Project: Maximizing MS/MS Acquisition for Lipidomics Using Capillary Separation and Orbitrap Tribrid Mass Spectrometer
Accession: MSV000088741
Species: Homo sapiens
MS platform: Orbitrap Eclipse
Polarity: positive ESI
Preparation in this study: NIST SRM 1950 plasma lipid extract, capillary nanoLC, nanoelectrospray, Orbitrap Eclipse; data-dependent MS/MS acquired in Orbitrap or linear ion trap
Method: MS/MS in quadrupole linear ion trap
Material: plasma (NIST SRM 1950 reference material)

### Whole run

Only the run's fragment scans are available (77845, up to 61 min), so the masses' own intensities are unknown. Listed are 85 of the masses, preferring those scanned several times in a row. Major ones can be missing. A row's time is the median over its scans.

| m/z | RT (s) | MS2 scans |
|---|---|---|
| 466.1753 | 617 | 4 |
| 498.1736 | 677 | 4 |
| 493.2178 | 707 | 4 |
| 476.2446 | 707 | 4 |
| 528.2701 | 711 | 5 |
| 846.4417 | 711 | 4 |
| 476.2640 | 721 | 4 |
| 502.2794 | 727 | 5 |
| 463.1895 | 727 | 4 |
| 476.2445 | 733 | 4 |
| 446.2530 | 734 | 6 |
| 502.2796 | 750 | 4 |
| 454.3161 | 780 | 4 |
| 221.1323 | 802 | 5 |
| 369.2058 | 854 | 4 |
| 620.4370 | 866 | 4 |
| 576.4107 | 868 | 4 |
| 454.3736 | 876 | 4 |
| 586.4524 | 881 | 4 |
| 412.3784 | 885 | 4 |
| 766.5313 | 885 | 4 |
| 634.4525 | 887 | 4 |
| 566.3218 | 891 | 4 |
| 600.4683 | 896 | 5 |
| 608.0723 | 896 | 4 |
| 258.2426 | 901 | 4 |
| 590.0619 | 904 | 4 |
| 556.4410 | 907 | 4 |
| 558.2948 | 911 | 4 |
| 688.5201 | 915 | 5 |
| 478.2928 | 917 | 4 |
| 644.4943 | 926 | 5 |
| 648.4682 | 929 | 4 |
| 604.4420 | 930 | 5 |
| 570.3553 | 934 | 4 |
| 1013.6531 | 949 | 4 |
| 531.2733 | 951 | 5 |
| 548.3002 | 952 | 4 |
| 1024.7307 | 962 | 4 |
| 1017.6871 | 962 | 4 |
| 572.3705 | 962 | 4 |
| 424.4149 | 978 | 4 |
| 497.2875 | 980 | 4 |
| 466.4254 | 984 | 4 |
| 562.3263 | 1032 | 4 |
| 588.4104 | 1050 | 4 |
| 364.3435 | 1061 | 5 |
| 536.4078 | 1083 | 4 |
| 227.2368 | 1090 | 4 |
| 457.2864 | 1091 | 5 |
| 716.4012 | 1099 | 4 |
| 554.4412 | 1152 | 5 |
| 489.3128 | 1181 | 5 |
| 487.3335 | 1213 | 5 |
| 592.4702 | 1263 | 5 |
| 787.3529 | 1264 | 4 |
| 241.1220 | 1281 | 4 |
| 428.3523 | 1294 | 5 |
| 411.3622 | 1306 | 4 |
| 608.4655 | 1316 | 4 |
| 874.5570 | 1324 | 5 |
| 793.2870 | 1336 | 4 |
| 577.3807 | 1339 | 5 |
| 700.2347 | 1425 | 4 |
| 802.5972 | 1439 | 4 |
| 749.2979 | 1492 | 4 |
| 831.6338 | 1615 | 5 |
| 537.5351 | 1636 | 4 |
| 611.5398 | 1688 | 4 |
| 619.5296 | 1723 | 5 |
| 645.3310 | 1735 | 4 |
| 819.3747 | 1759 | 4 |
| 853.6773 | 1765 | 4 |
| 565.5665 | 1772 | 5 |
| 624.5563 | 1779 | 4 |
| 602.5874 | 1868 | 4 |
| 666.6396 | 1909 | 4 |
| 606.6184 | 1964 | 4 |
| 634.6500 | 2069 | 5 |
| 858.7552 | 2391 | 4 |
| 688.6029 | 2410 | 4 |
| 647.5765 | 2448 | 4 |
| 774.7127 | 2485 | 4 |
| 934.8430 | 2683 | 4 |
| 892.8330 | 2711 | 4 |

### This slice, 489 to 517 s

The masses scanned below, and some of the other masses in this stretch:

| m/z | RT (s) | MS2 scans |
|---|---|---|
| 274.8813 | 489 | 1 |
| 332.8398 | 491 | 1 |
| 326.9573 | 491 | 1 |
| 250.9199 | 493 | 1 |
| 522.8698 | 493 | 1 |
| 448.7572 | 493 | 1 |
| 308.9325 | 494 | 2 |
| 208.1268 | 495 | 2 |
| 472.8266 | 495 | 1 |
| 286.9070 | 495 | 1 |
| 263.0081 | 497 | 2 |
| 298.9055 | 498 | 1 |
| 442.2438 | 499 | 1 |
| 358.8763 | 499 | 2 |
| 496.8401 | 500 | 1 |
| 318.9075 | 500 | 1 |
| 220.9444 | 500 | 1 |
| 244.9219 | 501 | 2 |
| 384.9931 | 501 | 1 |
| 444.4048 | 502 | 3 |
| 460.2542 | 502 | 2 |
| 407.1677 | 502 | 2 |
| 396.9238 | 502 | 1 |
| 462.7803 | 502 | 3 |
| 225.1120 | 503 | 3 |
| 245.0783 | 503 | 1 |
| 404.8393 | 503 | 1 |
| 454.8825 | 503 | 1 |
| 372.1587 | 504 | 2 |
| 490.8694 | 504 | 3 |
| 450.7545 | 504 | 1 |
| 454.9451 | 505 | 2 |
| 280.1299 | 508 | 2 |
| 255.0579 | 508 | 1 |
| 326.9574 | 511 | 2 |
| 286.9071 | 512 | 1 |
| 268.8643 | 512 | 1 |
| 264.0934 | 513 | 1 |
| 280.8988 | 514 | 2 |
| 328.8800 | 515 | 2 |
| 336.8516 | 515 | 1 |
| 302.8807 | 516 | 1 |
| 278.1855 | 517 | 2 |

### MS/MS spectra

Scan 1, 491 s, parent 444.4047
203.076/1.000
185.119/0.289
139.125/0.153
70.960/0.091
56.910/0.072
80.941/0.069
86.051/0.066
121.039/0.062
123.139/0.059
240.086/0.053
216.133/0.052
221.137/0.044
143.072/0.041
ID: Tentative composition C26H54NO4+. Much of the strong signal is not assigned to this ion.

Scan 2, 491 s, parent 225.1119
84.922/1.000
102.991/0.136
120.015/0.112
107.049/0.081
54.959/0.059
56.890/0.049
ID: Composition C12H17O4+; not identified further. This scan alone may not settle the call. Much of the strong signal is not assigned to this ion.

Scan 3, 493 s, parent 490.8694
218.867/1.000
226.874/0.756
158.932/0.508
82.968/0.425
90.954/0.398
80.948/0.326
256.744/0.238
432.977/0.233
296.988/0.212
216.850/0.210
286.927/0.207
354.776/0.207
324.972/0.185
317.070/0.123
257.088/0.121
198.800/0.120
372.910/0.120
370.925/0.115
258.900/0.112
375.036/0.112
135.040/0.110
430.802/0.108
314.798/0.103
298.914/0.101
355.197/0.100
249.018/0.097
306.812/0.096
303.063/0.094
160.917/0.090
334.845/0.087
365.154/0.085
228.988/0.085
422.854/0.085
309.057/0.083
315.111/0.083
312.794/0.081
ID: Likely inorganic or metal-containing ion. (p = 0.65)

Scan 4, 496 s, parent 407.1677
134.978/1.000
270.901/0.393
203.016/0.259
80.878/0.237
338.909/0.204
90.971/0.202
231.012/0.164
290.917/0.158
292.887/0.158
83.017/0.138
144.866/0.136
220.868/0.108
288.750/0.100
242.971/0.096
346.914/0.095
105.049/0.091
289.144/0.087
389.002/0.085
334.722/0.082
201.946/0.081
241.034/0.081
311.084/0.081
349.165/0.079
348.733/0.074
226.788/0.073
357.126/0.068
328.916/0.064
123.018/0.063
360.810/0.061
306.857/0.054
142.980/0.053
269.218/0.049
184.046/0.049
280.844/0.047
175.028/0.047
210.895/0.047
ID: Tentative composition C19H28NaO8+. Much of the strong signal is not assigned to this ion.

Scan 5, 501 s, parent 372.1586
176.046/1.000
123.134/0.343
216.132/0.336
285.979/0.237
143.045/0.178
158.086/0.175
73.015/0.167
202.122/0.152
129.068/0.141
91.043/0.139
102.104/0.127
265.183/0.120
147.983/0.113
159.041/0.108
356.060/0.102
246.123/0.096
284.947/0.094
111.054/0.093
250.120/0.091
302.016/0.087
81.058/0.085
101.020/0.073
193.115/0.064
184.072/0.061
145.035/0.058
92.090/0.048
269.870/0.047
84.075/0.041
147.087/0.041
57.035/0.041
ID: Composition C19H23ClN5O+; not identified further. This scan alone may not settle the call.

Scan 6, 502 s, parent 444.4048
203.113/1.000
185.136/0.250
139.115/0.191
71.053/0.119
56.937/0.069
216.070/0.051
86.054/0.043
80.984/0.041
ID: Tentative composition C26H54NO4+. This scan alone may not settle the call. Much of the strong signal is not assigned to this ion.

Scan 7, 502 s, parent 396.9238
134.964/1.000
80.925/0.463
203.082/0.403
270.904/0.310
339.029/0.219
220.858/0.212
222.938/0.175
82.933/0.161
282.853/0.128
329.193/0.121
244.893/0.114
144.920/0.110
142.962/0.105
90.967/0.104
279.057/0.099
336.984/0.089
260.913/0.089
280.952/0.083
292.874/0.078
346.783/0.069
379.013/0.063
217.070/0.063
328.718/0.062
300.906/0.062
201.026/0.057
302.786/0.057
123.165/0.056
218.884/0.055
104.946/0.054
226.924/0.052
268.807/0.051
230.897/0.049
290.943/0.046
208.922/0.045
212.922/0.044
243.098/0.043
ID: Likely inorganic or metal-containing ion. (p = 0.65)

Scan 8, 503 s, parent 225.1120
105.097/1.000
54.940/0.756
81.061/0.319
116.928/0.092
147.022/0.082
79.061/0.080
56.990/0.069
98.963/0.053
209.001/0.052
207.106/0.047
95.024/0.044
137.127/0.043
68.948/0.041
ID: Composition C12H17O4+; not identified further. This scan alone may not settle the call.

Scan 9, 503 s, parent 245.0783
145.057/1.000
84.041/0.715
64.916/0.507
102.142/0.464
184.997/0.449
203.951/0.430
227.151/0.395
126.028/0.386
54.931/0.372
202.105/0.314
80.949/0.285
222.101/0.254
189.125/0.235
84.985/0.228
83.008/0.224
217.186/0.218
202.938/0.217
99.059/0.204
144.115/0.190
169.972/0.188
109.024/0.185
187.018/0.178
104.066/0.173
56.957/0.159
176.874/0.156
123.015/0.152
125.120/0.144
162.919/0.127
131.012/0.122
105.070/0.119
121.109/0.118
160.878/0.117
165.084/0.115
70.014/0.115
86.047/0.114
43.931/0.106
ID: Tentative composition C12H14NaO4+.

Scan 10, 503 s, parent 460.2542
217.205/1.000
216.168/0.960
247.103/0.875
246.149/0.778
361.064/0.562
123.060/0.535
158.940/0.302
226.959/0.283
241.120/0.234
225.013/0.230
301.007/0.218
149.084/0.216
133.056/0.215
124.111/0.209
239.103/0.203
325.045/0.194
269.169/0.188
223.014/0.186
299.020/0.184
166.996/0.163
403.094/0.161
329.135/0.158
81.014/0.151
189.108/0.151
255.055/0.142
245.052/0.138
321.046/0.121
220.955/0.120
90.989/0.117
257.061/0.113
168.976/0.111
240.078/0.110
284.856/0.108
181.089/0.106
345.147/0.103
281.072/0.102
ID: Tentative composition C22H38NO9+. This scan alone may not settle the call. Much of the strong signal is not assigned to this ion.

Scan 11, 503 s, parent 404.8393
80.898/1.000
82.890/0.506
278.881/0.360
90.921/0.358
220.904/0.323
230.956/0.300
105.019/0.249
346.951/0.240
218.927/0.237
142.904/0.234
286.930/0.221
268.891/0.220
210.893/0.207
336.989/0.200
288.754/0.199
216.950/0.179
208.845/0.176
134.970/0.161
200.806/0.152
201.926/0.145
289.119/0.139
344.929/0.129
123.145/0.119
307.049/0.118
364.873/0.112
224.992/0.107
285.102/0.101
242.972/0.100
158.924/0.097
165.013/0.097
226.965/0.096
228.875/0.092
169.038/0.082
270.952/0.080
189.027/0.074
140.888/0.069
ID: Likely inorganic or metal-containing ion. (p = 0.65)

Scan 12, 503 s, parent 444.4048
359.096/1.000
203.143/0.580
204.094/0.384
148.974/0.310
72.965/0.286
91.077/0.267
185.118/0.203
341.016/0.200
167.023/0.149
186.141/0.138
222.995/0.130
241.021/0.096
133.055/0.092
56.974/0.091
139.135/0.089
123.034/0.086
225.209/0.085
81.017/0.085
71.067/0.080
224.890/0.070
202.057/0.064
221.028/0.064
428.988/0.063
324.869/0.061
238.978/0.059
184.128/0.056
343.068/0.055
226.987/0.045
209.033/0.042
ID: Tentative composition C26H54NO4+. Much of the strong signal is not assigned to this ion.

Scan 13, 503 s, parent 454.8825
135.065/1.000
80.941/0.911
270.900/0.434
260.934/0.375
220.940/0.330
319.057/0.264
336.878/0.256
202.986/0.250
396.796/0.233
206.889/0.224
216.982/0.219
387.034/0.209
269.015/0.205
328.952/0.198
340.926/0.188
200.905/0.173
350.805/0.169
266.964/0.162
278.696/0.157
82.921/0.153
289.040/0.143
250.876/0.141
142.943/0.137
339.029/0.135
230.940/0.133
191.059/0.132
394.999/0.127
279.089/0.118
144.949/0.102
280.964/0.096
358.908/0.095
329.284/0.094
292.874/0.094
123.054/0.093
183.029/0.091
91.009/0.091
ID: Likely inorganic or metal-containing ion. (p = 0.65)

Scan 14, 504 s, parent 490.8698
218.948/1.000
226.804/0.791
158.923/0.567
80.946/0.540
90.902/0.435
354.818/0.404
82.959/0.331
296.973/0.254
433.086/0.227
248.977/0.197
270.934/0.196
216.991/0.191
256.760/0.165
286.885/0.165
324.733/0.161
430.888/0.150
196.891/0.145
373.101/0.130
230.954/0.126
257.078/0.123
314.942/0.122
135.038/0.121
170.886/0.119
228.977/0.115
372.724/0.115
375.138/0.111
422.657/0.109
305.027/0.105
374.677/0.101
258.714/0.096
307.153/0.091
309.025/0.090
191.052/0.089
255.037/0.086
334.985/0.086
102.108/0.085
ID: Likely inorganic or metal-containing ion. (p = 0.65)

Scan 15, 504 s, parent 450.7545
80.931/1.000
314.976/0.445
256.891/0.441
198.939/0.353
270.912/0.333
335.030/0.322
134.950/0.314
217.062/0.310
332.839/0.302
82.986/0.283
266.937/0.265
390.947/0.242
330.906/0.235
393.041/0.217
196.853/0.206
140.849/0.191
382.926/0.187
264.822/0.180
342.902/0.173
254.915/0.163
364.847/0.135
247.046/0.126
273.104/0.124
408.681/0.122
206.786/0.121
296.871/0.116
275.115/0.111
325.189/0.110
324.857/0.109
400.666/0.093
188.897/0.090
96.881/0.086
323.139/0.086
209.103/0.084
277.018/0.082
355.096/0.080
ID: Likely inorganic or metal-containing ion. (p = 0.65)

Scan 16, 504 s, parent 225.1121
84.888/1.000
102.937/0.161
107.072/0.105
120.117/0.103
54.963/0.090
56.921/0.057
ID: Composition C12H17O4+; not identified further. This scan alone may not settle the call. Much of the strong signal is not assigned to this ion.

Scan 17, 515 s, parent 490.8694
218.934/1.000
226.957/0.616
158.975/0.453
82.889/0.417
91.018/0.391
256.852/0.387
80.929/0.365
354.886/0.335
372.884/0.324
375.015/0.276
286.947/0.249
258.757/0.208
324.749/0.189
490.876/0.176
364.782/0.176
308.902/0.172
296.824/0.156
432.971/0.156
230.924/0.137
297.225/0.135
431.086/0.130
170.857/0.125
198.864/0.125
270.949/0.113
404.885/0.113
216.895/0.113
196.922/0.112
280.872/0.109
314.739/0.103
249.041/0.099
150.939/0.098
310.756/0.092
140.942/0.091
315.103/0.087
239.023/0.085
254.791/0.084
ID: Likely inorganic or metal-containing ion. (p = 0.65)

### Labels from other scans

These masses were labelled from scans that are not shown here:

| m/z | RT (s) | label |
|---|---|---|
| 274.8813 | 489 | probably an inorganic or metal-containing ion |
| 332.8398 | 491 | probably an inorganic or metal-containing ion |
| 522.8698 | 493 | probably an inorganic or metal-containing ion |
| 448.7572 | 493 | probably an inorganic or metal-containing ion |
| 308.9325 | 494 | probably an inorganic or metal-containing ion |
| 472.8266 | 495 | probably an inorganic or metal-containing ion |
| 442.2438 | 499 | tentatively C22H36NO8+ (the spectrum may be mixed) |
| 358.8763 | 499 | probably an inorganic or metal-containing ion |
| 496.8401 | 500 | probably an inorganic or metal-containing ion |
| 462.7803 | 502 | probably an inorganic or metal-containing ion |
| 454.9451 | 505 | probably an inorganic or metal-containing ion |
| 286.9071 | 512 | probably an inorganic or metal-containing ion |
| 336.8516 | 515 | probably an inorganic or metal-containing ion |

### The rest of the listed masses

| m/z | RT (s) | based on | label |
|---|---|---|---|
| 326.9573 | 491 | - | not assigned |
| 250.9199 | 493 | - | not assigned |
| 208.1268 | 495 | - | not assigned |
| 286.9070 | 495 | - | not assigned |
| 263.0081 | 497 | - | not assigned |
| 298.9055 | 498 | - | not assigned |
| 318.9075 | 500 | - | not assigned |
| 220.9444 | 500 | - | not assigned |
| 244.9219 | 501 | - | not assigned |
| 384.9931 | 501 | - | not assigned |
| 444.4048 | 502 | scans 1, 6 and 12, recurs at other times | tentatively C26H54NO4+ (the spectrum may be mixed) (perhaps background, or a peak's tail) |
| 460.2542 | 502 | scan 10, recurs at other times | tentatively C22H38NO9+ (the spectrum may be mixed) (perhaps background, or a peak's tail) |
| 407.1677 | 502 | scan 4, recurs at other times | tentatively C19H28NaO8+ (the spectrum may be mixed) (perhaps background, or a peak's tail) |
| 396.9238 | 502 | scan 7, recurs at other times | probably an inorganic or metal-containing ion (perhaps background, or a peak's tail) |
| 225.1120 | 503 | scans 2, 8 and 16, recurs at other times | probably C12H17O4+ (the spectrum may be mixed) (perhaps background, or a peak's tail) |
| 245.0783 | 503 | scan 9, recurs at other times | tentatively C12H14NaO4+ (perhaps background, or a peak's tail) |
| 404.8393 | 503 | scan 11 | probably an inorganic or metal-containing ion |
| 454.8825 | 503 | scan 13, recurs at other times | probably an inorganic or metal-containing ion (perhaps background, or a peak's tail) |
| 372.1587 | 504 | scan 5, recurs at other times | probably C19H23ClN5O+ (perhaps background, or a peak's tail) |
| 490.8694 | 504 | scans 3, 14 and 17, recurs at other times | probably an inorganic or metal-containing ion (perhaps background, or a peak's tail) |
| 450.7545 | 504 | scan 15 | probably an inorganic or metal-containing ion |
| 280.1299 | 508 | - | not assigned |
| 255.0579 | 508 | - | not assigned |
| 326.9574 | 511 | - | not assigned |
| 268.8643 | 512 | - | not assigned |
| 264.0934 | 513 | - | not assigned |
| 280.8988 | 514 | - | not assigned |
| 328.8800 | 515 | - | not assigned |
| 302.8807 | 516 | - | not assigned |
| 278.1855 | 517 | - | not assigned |